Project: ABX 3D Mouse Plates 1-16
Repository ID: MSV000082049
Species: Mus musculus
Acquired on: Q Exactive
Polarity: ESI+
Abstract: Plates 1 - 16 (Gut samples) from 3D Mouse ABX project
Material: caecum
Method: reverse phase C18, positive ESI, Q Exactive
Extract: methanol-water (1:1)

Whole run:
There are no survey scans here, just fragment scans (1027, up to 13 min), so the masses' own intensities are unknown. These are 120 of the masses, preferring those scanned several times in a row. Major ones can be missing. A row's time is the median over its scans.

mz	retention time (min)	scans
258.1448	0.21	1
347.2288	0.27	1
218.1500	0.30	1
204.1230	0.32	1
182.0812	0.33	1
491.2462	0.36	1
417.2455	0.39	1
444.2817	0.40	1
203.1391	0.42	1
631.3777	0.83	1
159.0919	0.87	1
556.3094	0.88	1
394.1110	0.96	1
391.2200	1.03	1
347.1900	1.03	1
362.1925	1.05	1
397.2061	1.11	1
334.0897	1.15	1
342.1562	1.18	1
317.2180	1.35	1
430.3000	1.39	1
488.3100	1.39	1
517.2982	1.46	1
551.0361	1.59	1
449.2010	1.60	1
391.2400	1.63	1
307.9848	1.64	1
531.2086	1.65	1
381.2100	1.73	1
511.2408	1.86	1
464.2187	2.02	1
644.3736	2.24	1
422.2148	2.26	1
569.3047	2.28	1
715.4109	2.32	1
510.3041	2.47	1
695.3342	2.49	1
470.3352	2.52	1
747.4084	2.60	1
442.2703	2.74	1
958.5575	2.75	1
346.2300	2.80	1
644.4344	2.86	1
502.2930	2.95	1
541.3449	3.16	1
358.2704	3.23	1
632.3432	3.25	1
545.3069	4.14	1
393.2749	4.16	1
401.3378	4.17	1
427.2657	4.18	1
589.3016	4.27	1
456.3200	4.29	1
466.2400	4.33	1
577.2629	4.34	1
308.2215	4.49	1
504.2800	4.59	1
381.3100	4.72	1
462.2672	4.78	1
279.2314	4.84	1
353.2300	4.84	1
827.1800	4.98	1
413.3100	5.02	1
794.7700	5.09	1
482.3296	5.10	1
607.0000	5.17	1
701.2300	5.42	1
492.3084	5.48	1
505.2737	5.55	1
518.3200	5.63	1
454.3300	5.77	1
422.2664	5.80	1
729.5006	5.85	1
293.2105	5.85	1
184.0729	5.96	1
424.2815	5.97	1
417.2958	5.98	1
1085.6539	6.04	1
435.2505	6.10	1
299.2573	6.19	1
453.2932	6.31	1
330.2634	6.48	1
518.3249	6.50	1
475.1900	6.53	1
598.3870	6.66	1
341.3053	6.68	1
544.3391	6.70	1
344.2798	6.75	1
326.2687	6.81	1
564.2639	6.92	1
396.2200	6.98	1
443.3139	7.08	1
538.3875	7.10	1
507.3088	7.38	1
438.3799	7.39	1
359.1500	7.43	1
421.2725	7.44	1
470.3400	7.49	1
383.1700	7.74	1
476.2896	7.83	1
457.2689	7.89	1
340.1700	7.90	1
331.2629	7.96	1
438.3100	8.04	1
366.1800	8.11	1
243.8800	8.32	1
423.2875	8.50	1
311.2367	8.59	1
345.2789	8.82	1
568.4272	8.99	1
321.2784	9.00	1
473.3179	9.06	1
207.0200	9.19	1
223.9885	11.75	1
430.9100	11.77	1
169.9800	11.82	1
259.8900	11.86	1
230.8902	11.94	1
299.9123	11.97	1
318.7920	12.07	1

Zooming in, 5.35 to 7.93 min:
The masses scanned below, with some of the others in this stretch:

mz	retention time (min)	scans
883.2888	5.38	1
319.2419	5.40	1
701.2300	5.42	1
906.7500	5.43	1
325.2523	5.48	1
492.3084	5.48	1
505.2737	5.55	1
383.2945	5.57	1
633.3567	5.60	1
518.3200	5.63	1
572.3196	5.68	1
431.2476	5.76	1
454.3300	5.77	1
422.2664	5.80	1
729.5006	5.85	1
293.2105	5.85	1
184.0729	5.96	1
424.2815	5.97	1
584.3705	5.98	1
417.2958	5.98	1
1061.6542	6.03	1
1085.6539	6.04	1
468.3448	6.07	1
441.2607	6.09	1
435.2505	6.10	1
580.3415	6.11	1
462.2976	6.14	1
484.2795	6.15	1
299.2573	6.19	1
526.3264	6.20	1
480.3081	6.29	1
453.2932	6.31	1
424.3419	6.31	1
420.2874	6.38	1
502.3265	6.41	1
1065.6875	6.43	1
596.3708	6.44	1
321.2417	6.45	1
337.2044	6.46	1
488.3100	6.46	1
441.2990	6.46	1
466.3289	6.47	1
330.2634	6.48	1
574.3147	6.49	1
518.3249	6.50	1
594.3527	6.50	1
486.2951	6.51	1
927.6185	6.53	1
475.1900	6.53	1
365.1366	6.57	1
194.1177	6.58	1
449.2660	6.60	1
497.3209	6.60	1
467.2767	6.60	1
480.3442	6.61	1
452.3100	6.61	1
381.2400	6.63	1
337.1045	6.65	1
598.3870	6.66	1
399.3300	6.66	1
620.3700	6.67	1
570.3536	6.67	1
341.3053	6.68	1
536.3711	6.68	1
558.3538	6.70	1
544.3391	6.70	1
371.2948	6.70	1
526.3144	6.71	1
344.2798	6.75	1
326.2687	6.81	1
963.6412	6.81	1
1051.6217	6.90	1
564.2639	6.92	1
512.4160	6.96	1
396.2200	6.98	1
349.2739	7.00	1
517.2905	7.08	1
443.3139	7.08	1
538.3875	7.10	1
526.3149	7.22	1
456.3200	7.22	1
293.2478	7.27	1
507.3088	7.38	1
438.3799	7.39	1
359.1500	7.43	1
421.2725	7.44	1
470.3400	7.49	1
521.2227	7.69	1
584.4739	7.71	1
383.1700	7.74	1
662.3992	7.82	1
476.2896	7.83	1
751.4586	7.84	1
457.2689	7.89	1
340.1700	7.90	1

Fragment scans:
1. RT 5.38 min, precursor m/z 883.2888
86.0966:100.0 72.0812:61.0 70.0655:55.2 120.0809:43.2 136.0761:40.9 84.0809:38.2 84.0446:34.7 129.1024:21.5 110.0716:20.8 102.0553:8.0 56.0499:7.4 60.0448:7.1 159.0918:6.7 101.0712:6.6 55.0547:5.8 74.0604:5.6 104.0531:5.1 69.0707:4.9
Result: By mass alone: 159.0918 C10H11N2+, 136.0761 C8H10NO+, 129.1024 C6H13N2O+, 120.0809 C8H10N+, 110.0716 C5H8N3+, 102.0553 C4H8NO2+, 101.0712 C4H9N2O+, 86.0966 C5H12N+, 84.0809 C5H10N+, 84.0446 C4H6NO+, 74.0604 C3H8NO+, 72.0812 C4H10N+, 70.0655 C4H8N+, 60.0448 C2H6NO+, 56.0499 C3H6N+, 55.0547 C4H7+. Commonly read as 136.0761 (tyrosine immonium), 120.0809 (phenylalanine immonium), 110.0716 (histidine immonium), though other structures fit.

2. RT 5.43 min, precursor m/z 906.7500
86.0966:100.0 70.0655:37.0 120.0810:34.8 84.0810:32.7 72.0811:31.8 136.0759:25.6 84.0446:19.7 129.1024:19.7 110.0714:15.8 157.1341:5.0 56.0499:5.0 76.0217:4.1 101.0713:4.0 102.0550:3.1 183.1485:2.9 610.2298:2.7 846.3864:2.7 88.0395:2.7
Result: By mass alone: 157.1341 C8H17N2O+, 136.0759 C8H10NO+, 129.1024 C6H13N2O+, 120.0810 C8H10N+, 110.0714 C5H8N3+, 86.0966 C5H12N+, 84.0810 C5H10N+, 84.0446 C4H6NO+, 72.0811 C4H10N+, 70.0655 C4H8N+. Commonly read as 136.0759 (tyrosine immonium), 120.0810 (phenylalanine immonium), 110.0714 (histidine immonium), though other structures fit.

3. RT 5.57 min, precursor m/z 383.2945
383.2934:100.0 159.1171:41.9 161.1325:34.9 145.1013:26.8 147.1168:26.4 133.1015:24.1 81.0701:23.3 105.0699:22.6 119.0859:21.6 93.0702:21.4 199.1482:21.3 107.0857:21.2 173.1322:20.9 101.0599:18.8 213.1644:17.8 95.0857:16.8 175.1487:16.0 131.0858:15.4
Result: C26H39O2+; most likely C26H42O4 as [M+H-2H2O]+. No structure assigned. Confidence 0.88.
Possible structures for C26H42O4 [M+H-2H2O]+ (probability):
- CCOC(=O)CCC(C)C1CCC2C3C(O)CC4=CC(O)CCC4(C)C3CCC12C (in silico), p=0.15
- other, p=0.85
Fragment ions:
- 81.0701: C6H9+
- 93.0702: C7H9+
- 95.0857: C7H11+
- 101.0599: C5H9O2+
- 105.0699: C8H9+
- 107.0857: C8H11+
- 119.0859: C9H11+
- 131.0858: C10H11+
- 133.1015: C10H13+
- 145.1013: C11H13+
- 147.1168: C11H15+
- 159.1171: C12H15+
- 161.1325: C12H17+
- 173.1322: C13H17+
- 175.1487: C13H19+
- 199.1482: C15H19+
- 213.1644: C16H21+
- 383.2934: C26H39O2+ precursor

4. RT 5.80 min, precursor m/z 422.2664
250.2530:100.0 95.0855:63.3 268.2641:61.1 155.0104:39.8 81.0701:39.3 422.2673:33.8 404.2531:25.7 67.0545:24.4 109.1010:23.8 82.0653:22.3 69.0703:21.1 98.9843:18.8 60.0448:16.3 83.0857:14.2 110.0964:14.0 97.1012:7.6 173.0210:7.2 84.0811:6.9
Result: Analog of LPE O-18:2; mass difference -42.0470, -C3H6. That gives C20H40NO6P ([M+H]+). The link is tentative.
Fragment ions:
- 67.0545: C5H7+
- 69.0703: C5H9+
- 81.0701: C6H9+
- 82.0653: C5H8N+
- 83.0857: C6H11+
- 84.0811: C5H10N+
- 95.0855: C7H11+
- 97.1012: C7H13+
- 98.9843: H4O4P+
- 109.1010: C8H13+
- 110.0964: C7H12N+
- 155.0104: C3H8O5P+
- 250.2530: C17H32N+
- 268.2641: C17H34NO+
- 422.2673: C20H41NO6P+ precursor

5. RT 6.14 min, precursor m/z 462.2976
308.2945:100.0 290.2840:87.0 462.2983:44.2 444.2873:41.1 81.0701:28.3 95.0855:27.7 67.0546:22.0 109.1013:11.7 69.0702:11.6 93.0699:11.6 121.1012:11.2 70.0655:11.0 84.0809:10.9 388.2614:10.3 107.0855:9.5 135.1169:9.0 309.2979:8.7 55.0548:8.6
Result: Probably LPE O-18:3, C23H44NO6P, as [M+H]+. Confidence 0.85.
Fragment ions:
- 55.0548: C4H7+
- 67.0546: C5H7+
- 69.0702: C5H9+
- 70.0655: C4H8N+
- 81.0701: C6H9+
- 84.0809: C5H10N+
- 93.0699: C7H9+
- 95.0855: C7H11+
- 107.0855: C8H11+
- 109.1013: C8H13+
- 121.1012: C9H13+
- 135.1169: C10H15+
- 290.2840: C20H36N+
- 308.2945: C20H38NO+
- 388.2614: C20H39NO4P+
- 444.2873: C23H43NO5P+
- 462.2983: C23H45NO6P+ precursor

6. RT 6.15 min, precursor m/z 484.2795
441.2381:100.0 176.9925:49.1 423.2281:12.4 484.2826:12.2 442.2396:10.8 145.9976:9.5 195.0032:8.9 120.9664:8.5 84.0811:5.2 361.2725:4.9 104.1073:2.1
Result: Elutes with scan 5, and together they fit one molecule, C23H44NO6P, as [M+H]+ there and [M+Na]+ here. That would make the ion C23H44NNaO6P+.
Fragment ions:
- 84.0811: C5H10N+
- 145.9976: C2H6NNaO3P+
- 176.9925: C3H7NaO5P+
- 195.0032: C3H9NaO6P+
- 361.2725: C21H38NaO3+
- 423.2281: C21H37NaO5P+
- 441.2381: C21H39NaO6P+
- 484.2826: C23H44NNaO6P+ precursor

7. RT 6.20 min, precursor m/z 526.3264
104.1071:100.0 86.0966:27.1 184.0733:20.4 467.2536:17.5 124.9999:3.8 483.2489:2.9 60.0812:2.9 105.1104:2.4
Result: Composition C26H50NNaO6P+; not identified further. Another ion of the same compound would help confirm this. Confidence 0.91.
Fragment ions:
- 86.0966: C5H12N+
- 104.1071: C5H14NO+
- 467.2536: C23H41NaO6P+

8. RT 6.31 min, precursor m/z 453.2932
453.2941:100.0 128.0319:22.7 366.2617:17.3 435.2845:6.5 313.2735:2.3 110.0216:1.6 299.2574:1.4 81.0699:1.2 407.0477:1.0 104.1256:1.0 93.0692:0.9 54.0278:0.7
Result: C22H42N2NaO6+; most likely C22H42N2O6 as [M+Na]+. No structure assigned. Confidence 0.97. Class: Carboxylic acids and derivatives.
Possible structures for C22H42N2O6 [M+Na]+ (probability):
- N-3-hydroxy-13-methyl-hexadecanoyl glycyl-serine, CC(C)CCCCCCCCCCCC(O)CC(=O)NCC(=O)NC(CO)C(=O)O, p=0.44
- CCCCCCCCCCCCCCC(O)CC(=O)NCC(=O)NC(CO)C(=O)O (in silico), p=0.05
- other, p=0.51
Fragment ions:
- 81.0699: C6H9+
- 93.0692: C7H9+
- 110.0216: C3H5NNaO2+
- 128.0319: C3H7NNaO3+
- 299.2574: C18H35O3+
- 313.2735: C19H37O3+
- 366.2617: C19H37NNaO4+
- 435.2845: C22H40N2NaO5+
- 453.2941: C22H42N2NaO6+ precursor

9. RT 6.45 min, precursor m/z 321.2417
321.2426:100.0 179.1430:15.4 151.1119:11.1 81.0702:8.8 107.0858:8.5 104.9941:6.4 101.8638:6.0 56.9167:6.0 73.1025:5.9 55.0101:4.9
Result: Best ion formula, uncertain: C20H33O3+. Confidence 0.83.
Possible structures for C20H32O3 [M+H]+ (probability):
- C=C(C)C1CCC(C)C(=O)CCC(C)CC(=O)CC(C)C(=O)C1, p=0.09
- CC(=O)OC1CC(C)(C)CC2(C1)CC1(C)CC(=O)C2C(C)(C)C1, p=0.05
- other, p=0.86
Fragment ions:
- 81.0702: C6H9+
- 107.0858: C8H11+
- 151.1119: C10H15O+
- 179.1430: C12H19O+
- 321.2426: C20H33O3+ precursor

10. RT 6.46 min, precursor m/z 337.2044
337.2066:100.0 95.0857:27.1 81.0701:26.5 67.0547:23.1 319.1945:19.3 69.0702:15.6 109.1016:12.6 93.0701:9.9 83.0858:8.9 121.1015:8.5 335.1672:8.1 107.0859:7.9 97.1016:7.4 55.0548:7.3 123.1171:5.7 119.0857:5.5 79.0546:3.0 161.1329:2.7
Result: Losses from the precursor: H2O to 319.1945. By mass alone: 161.1329 C12H17+, 123.1171 C9H15+, 121.1015 C9H13+, 119.0857 C9H11+, 109.1016 C8H13+, 107.0859 C8H11+, 97.1016 C7H13+, 95.0857 C7H11+, 93.0701 C7H9+, 83.0858 C6H11+, 81.0701 C6H9+, 79.0546 C6H7+, 69.0702 C5H9+, 67.0547 C5H7+, 55.0548 C4H7+. Candidate ion formulas, none certain: C16H33O5S+, score 0.31; C19H30ClN2O+, score 0.09.

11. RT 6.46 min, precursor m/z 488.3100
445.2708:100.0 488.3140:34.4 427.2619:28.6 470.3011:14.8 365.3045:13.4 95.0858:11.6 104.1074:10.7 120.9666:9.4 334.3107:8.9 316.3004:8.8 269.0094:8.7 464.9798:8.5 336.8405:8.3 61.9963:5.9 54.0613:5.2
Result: C23H48NNaO6P+; most likely C23H48NO6P as [M+Na]+. No structure assigned. Confidence 0.83. Class: Glycerophospholipids.
Fragment ions:
- 95.0858: C7H11+
- 104.1074: C5H14NO+
- 316.3004: C22H38N+
- 334.3107: C22H40NO+
- 365.3045: C21H42NaO3+
- 445.2708: C21H43NaO6P+
- 470.3011: C23H46NNaO5P+
- 488.3140: C23H48NNaO6P+ precursor

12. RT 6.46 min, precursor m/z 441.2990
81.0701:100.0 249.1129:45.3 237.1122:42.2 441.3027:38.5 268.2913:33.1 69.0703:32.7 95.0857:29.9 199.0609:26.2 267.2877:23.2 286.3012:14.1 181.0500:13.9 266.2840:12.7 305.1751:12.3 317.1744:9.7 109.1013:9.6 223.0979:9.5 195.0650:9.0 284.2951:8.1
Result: C28H41O4+; most likely C28H40O4 as [M+H]+. No structure assigned. This scan alone may not settle the call. Confidence 0.81.
Possible structures for C28H40O4 [M+H]+ (probability):
- CC(C)=CCCC(C)=CCC1(CC=C(C)C)C(=O)C(CC=C(C)C)=C(O)C(C(=O)O)=C1C, p=0.04
- CC(=O)C1=C(O)C2(CC=C(C)C)CC(CC=C(C)C)C(C)(C)C(CC=C(C)C)(C1=O)C2=O, p=0.03
- CC(C)=CCC(=O)C1=C(O)C2(C)CC(CC=C(C)C)C(C)(C)C(CC=C(C)C)(C1=O)C2=O, p=0.03
- CC(=O)c1c(O)cc(OCC=C(C)CCC=C(C)C)c(CC=C(C)CCC=C(C)C)c1O, p=0.03
- other, p=0.87
Fragment ions:
- 69.0703: C5H9+
- 81.0701: C6H9+
- 95.0857: C7H11+
- 109.1013: C8H13+
- 181.0500: C9H9O4+
- 195.0650: C10H11O4+
- 237.1122: C13H17O4+
- 249.1129: C14H17O4+
- 305.1751: C18H25O4+
- 317.1744: C19H25O4+
- 441.3027: C28H41O4+ precursor

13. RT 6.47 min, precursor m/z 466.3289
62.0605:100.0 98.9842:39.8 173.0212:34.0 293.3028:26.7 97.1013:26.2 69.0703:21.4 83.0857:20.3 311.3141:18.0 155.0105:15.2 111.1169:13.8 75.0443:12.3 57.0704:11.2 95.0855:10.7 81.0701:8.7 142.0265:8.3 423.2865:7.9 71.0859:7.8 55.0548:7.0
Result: Elutes with scan 11, and the two masses fit one molecule, C23H48NO6P, as [M+Na]+ there and [M+H]+ here. The ion is then C23H49NO6P+.
Fragment ions:
- 55.0548: C4H7+
- 57.0704: C4H9+
- 62.0605: C2H8NO+
- 69.0703: C5H9+
- 71.0859: C5H11+
- 75.0443: C3H7O2+
- 81.0701: C6H9+
- 83.0857: C6H11+
- 95.0855: C7H11+
- 97.1013: C7H13+
- 98.9842: H4O4P+
- 111.1169: C8H15+
- 142.0265: C2H9NO4P+
- 155.0105: C3H8O5P+
- 173.0212: C3H10O6P+
- 423.2865: C21H44O6P+

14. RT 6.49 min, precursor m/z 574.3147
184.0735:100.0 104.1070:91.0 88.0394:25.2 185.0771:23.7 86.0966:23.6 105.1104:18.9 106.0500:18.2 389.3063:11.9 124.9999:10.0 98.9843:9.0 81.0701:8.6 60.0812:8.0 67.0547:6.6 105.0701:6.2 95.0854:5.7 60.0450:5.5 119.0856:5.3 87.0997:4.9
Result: Probably LPS 22:4, C28H48NO9P, as [M+H]+. Confidence 0.72.
Fragment ions:
- 60.0450: C2H6NO+
- 60.0812: C3H10N+
- 67.0547: C5H7+
- 81.0701: C6H9+
- 86.0966: C5H12N+
- 88.0394: C3H6NO2+
- 95.0854: C7H11+
- 98.9843: H4O4P+
- 104.1070: C5H14NO+
- 105.0701: C8H9+
- 106.0500: C3H8NO3+
- 119.0856: C9H11+
- 124.9999: C2H6O4P+
- 184.0735: C5H15NO4P+
- 389.3063: C25H41O3+

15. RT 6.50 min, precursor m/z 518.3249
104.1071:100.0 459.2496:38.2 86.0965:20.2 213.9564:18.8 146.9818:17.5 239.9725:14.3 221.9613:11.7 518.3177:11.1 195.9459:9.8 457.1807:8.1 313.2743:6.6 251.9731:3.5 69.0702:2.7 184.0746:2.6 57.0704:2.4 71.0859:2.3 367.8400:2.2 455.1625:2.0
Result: By mass alone: 104.1071 C5H14NO+, 86.0965 C5H12N+. Commonly read as 104.1071 (choline), though other structures fit.

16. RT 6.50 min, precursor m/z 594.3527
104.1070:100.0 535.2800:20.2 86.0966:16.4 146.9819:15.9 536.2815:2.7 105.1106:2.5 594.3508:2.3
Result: A weak lead: LPC 22:4, C30H54NO7P, [M+Na]+. Confidence 0.62.
Fragment ions:
- 86.0966: C5H12N+
- 104.1070: C5H14NO+
- 146.9819: C2H5NaO4P+
- 535.2800: C27H45NaO7P+
- 594.3508: C30H54NNaO7P+ precursor

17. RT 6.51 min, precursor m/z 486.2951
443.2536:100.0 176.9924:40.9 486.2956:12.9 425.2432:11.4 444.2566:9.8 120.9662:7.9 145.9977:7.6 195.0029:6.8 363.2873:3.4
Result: [M+Na]+ of LPE O-18:2, C23H46NO6P. Confidence 0.90.
Fragment ions:
- 145.9977: C2H6NNaO3P+
- 176.9924: C3H7NaO5P+
- 195.0029: C3H9NaO6P+
- 425.2432: C21H39NaO5P+
- 443.2536: C21H41NaO6P+
- 486.2956: C23H46NNaO6P+ precursor

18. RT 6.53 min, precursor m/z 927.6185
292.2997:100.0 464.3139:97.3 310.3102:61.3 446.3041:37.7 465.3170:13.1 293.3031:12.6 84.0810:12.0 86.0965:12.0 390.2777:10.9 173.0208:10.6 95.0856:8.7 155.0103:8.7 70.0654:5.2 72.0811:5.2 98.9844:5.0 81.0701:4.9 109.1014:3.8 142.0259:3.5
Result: Comes out with scan 17, and together they fit one molecule, C23H46NO6P, as [M+Na]+ there and [2M+H]+ here. The ion is then C46H93N2O12P2+.
Fragment ions:
- 70.0654: C4H8N+
- 72.0811: C4H10N+
- 81.0701: C6H9+
- 84.0810: C5H10N+
- 86.0965: C5H12N+
- 95.0856: C7H11+
- 98.9844: H4O4P+
- 155.0103: C3H8O5P+
- 173.0208: C3H10O6P+
- 292.2997: C20H38N+
- 310.3102: C20H40NO+
- 390.2777: C20H41NO4P+
- 464.3139: C23H47NO6P+

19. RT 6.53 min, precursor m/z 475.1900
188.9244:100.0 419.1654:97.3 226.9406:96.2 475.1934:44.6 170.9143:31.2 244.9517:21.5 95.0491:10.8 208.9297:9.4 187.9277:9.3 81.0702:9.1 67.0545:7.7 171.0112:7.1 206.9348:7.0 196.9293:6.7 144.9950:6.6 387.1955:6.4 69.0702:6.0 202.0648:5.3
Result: By mass alone: 95.0491 C6H7O+, 81.0702 C6H9+, 69.0702 C5H9+, 67.0545 C5H7+.

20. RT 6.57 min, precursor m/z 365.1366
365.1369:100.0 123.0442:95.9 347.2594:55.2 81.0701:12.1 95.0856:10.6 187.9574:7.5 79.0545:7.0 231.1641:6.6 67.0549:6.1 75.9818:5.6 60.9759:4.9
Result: C20H22NaO5+; most likely C20H22O5 as [M+Na]+. No structure assigned. Confidence 0.72.
Possible structures for C20H22O5 [M+Na]+ (probability):
- 2,6-bis[(3,4-dihydroxyphenyl)methyl]cyclohexan-1-one, O=C1C(Cc2ccc(O)c(O)c2)CCCC1Cc1ccc(O)c(O)c1, p=0.10
- other, p=0.90
Fragment ions:
- 67.0549: C5H7+
- 79.0545: C6H7+
- 81.0701: C6H9+
- 95.0856: C7H11+
- 123.0442: C7H7O2+
- 365.1369: C20H22NaO5+ precursor

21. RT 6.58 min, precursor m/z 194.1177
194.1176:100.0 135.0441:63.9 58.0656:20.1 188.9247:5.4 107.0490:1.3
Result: [M]+ of C11H16NO2; best candidate, uncertain: (4-carboxyphenyl)methyl-trimethylazanium, C[N+](C)(C)Cc1ccc(C(=O)O)cc1. Confidence 0.57.
Possible structures for C11H16NO2 [M]+ (probability):
- (4-carboxyphenyl)methyl-trimethylazanium, C[N+](C)(C)Cc1ccc(C(=O)O)cc1, p=0.57
- (3-carboxyphenyl)methyl-trimethylazanium, C[N+](C)(C)Cc1cccc(C(=O)O)c1, p=0.06
- other, p=0.37
Fragment ions:
- 58.0656: C3H8N+
- 135.0441: C8H7O2+
- 194.1176: C11H16NO2+ precursor

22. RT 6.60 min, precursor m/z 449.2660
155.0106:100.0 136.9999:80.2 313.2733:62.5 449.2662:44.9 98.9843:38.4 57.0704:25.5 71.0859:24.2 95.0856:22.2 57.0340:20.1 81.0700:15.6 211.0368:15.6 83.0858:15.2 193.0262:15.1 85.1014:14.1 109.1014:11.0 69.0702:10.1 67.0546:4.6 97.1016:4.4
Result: C22H42O7P+; most likely C22H41O7P as [M+H]+. No structure assigned. Another ion of the same compound would help confirm this. Confidence 0.80.
Fragment ions:
- 57.0340: C3H5O+
- 57.0704: C4H9+
- 67.0546: C5H7+
- 69.0702: C5H9+
- 71.0859: C5H11+
- 81.0700: C6H9+
- 83.0858: C6H11+
- 85.1014: C6H13+
- 95.0856: C7H11+
- 97.1016: C7H13+
- 98.9843: H4O4P+
- 109.1014: C8H13+
- 136.9999: C3H6O4P+
- 155.0106: C3H8O5P+
- 193.0262: C6H10O5P+
- 211.0368: C6H12O6P+
- 313.2733: C19H37O3+
- 449.2662: C22H42O7P+ precursor

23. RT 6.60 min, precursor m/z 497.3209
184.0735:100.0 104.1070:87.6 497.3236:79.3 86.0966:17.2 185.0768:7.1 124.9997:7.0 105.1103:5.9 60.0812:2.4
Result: By mass alone: 104.1070 C5H14NO+, 86.0966 C5H12N+. Commonly read as 104.1070 (choline), though other structures fit.

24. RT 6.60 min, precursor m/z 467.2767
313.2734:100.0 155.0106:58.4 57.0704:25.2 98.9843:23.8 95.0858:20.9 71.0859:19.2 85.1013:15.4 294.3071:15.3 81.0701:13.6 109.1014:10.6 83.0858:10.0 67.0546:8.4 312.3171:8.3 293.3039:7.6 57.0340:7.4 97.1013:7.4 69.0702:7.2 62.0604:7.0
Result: Best ion formula, uncertain: C22H44O8P+. Confidence 0.68.
Fragment ions:
- 57.0340: C3H5O+
- 57.0704: C4H9+
- 67.0546: C5H7+
- 69.0702: C5H9+
- 71.0859: C5H11+
- 81.0701: C6H9+
- 83.0858: C6H11+
- 85.1013: C6H13+
- 95.0858: C7H11+
- 97.1013: C7H13+
- 98.9843: H4O4P+
- 109.1014: C8H13+
- 155.0106: C3H8O5P+
- 313.2734: C19H37O3+

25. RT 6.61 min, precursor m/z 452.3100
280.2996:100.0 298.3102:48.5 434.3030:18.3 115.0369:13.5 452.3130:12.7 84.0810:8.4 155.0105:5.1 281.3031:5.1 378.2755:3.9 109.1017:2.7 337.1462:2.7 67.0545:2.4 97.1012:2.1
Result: By mass alone: 84.0810 C5H10N+. Candidate ion formulas, none certain: C24H42N3O5+, score 0.39.

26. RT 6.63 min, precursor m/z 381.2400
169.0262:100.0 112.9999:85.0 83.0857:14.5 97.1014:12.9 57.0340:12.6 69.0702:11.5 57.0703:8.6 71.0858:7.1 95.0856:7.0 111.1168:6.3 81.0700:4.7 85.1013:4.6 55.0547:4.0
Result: Candidate ion formulas, none certain: C18H38O6P+, score 0.64; C23H34NaO3+, score 0.13. If right, neutral C18H37O6P, [M+H]+. If C18H38O6P+: assigned product ions: 169.0262 C4H10O5P+, 112.9999 CH6O4P+, 111.1168 C8H15+, 97.1014 C7H13+, 95.0856 C7H11+, 85.1013 C6H13+, 83.0857 C6H11+, 81.0700 C6H9+, 71.0858 C5H11+, 69.0702 C5H9+, 57.0703 C4H9+, 57.0340 C3H5O+, 55.0547 C4H7+.

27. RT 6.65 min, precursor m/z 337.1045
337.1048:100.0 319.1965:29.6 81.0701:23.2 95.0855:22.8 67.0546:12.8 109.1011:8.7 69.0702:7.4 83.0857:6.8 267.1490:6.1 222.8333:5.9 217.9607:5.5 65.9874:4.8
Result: Best ion formula, uncertain: C18H18NaO5+. Confidence 0.62.
Fragment ions:
- 67.0546: C5H7+
- 69.0702: C5H9+
- 81.0701: C6H9+
- 83.0857: C6H11+
- 95.0855: C7H11+
- 109.1011: C8H13+
- 337.1048: C18H18NaO5+ precursor

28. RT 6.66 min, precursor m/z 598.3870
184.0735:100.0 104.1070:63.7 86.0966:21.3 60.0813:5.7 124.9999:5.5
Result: [M+H]+ of LPC 24:5, C32H56NO7P (rule-based lipid annotation).
Fragment ions:
- 60.0813: C3H10N+
- 86.0966: C5H12N+
- 104.1070: C5H14NO+
- 124.9999: C2H6O4P+
- 184.0735: C5H15NO4P+

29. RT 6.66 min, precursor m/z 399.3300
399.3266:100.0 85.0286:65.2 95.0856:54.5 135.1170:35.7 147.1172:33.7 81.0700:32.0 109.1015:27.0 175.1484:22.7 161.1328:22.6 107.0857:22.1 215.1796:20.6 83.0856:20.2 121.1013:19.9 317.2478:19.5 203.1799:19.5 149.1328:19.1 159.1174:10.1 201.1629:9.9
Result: By mass alone: 161.1328 C12H17+, 159.1174 C12H15+, 149.1328 C11H17+, 147.1172 C11H15+, 135.1170 C10H15+, 121.1013 C9H13+, 109.1015 C8H13+, 107.0857 C8H11+, 95.0856 C7H11+, 85.0286 C4H5O2+, 83.0856 C6H11+, 81.0700 C6H9+. Candidate ion formulas, none certain: C24H47O2S+, score 0.08.

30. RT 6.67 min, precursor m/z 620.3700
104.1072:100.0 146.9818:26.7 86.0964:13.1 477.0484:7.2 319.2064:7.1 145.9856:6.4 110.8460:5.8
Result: Elutes with scan 28, and together they fit one molecule, C32H56NO7P, as [M+H]+ there and [M+Na]+ here. A weak lead: LPC 24:5, C32H56NO7P, [M+Na]+. Confidence 0.68.
Fragment ions:
- 86.0964: C5H12N+
- 104.1072: C5H14NO+
- 146.9818: C2H5NaO4P+
- 319.2064: C23H27O+

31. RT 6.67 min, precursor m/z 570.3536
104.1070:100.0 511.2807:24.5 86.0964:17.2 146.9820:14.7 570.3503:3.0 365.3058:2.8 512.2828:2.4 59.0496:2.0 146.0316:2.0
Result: A weak lead: LPC 20:2, C28H54NO7P, [M+Na]+. Confidence 0.54.
Fragment ions:
- 86.0964: C5H12N+
- 104.1070: C5H14NO+
- 146.9820: C2H5NaO4P+
- 511.2807: C25H45NaO7P+
- 570.3503: C28H54NNaO7P+ precursor

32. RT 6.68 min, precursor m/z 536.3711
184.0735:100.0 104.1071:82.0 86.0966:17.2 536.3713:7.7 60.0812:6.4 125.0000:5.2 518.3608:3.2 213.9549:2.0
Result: Lipid: LPC 19:1 (C27H54NO7P, [M+H]+). Double-bond position and branching are not determined.
Fragment ions:
- 60.0812: C3H10N+
- 86.0966: C5H12N+
- 104.1071: C5H14NO+
- 125.0000: C2H6O4P+
- 184.0735: C5H15NO4P+
- 536.3713: C27H55NO7P+ precursor

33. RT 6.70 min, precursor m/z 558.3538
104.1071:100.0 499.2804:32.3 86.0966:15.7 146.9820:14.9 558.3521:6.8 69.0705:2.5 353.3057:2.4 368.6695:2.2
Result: Comes out with scan 32, and the two masses fit one molecule, C27H54NO7P, as [M+H]+ there and [M+Na]+ here. A weak lead: LPC 19:1, C27H54NO7P, [M+Na]+. Confidence 0.51.
Fragment ions:
- 86.0966: C5H12N+
- 104.1071: C5H14NO+
- 146.9820: C2H5NaO4P+
- 499.2804: C24H45NaO7P+
- 558.3521: C27H54NNaO7P+ precursor

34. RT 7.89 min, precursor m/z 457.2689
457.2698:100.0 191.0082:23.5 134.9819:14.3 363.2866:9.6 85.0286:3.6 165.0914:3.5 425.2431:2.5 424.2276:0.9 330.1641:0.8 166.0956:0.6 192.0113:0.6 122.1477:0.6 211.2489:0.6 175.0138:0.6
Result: C22H43NaO6P+; most likely C22H43O6P as [M+Na]+. No structure assigned. Confidence 0.90.
Possible structures for C22H43O6P [M+Na]+ (probability):
- CCCCCCCCCCCCCCCCCC(=O)OCC1COP(=O)(OC)O1 (in silico), p=0.10
- CCCCCCCCC=CCCCCCCCC1OCC(COP(=O)(O)OC)O1 (in silico), p=0.05
- other, p=0.85
Fragment ions:
- 85.0286: C4H5O2+
- 134.9819: CH5NaO4P+
- 165.0914: C10H13O2+
- 191.0082: C4H9NaO5P+
- 363.2866: C21H40NaO3+
- 425.2431: C21H39NaO5P+
- 457.2698: C22H43NaO6P+ precursor

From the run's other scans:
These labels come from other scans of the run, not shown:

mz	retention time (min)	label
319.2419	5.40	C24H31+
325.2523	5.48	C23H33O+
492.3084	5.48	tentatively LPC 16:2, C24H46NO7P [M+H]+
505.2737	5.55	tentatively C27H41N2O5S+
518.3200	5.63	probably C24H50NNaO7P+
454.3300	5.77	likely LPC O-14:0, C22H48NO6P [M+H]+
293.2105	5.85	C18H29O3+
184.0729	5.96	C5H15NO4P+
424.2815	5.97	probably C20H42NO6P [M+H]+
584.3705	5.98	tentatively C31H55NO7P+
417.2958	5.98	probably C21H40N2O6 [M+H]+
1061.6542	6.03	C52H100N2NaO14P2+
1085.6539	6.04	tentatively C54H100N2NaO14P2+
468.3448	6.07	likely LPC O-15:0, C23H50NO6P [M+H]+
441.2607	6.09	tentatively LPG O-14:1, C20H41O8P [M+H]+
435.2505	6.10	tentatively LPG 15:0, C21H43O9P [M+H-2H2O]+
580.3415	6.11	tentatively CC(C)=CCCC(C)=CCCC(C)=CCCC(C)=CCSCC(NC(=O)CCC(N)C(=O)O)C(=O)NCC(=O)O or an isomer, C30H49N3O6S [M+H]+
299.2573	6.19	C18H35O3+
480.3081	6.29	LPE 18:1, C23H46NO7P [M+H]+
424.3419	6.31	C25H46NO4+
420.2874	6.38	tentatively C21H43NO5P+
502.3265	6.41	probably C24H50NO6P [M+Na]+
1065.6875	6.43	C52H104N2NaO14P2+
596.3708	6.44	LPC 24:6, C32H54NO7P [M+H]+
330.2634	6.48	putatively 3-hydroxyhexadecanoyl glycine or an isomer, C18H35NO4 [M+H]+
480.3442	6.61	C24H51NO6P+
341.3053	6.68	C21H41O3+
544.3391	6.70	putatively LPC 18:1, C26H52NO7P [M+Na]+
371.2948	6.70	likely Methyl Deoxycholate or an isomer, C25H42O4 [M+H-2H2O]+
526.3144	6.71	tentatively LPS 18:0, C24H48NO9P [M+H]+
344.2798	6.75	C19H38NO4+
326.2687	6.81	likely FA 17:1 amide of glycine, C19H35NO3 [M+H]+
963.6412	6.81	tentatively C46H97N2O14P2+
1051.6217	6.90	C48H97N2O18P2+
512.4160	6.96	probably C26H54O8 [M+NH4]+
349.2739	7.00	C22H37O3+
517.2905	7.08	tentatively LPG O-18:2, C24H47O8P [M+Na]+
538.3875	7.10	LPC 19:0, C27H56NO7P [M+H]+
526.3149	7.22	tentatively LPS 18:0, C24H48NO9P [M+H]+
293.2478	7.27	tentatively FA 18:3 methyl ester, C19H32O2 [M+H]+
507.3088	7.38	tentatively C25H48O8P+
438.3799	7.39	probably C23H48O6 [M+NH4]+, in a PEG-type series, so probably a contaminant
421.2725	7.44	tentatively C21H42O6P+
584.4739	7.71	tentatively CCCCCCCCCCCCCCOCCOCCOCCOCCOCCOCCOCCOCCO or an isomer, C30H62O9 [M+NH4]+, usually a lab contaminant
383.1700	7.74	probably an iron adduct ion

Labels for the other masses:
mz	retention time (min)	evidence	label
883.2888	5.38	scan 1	unknown
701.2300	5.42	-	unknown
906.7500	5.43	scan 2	unknown
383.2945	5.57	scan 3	probably C26H42O4 [M+H-2H2O]+
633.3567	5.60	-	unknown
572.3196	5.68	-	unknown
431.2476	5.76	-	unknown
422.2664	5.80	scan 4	probably C20H40NO6P [M+H]+
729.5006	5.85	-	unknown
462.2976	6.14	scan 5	likely LPE O-18:3, C23H44NO6P [M+H]+
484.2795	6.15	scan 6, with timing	probably [M+Na]+ of the molecule that gives 462.2976 (likely LPE O-18:3)
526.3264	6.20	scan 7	probably C26H50NNaO6P+
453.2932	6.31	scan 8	probably C22H42N2O6 [M+Na]+
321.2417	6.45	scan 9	tentatively C20H33O3+
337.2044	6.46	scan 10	unknown
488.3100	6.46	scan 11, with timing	probably [M+Na]+ of the molecule that gives 466.3289 (C23H48NO6P)
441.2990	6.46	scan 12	probably C28H40O4 [M+H]+
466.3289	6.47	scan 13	probably C23H48NO6P [M+H]+
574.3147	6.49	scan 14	likely LPS 22:4, C28H48NO9P [M+H]+
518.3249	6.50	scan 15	unknown
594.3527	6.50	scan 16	tentatively LPC 22:4, C30H54NO7P [M+Na]+
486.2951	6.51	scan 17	LPE O-18:2, C23H46NO6P [M+Na]+
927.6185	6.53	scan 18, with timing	probably [2M+H]+ of the molecule that gives 486.2951 (LPE O-18:2)
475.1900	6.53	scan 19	unknown
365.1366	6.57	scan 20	probably C20H22O5 [M+Na]+
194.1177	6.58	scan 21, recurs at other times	tentatively (4-carboxyphenyl)methyl-trimethylazanium, C11H16NO2 [M]+, usually a lab contaminant (perhaps background, or a peak's tail)
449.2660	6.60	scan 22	probably C22H41O7P [M+H]+
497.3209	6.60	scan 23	unknown
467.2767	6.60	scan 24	tentatively C22H44O8P+
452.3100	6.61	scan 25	unknown
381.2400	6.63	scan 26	unknown
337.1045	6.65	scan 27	tentatively C18H18NaO5+
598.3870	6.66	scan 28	LPC 24:5, C32H56NO7P [M+H]+
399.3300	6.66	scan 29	unknown
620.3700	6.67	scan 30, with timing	probably [M+Na]+ of the molecule that gives 598.3870 (LPC 24:5)
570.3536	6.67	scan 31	tentatively LPC 20:2, C28H54NO7P [M+Na]+
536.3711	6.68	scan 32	LPC 19:1, C27H54NO7P [M+H]+
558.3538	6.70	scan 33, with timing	probably [M+Na]+ of the molecule that gives 536.3711 (LPC 19:1)
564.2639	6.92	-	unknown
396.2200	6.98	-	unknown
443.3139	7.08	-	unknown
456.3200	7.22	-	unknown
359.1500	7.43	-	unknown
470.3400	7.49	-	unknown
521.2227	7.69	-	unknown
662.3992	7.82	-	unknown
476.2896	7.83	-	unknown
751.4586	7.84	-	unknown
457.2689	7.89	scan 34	probably C22H43O6P [M+Na]+
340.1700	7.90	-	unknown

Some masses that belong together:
- At 6.14 min, 2 masses probably come from one molecule, likely LPE O-18:3 (C23H44NO6P): 462.2976 [M+H]+ and 484.2795 [M+Na]+.
- At 6.47 min, 2 masses probably come from one molecule, C23H48NO6P: 466.3289 [M+H]+ and 488.3100 [M+Na]+.
- At 6.51 min, 2 masses probably come from one molecule, LPE O-18:2 (C23H46NO6P): 486.2951 [M+Na]+ and 927.6185 [2M+H]+.
- At 6.66 min, 2 masses probably come from one molecule, LPC 24:5 (C32H56NO7P): 598.3870 [M+H]+ and 620.3700 [M+Na]+.
- At 6.68 min, 2 masses probably come from one molecule, LPC 19:1 (C27H54NO7P): 536.3711 [M+H]+ and 558.3538 [M+Na]+.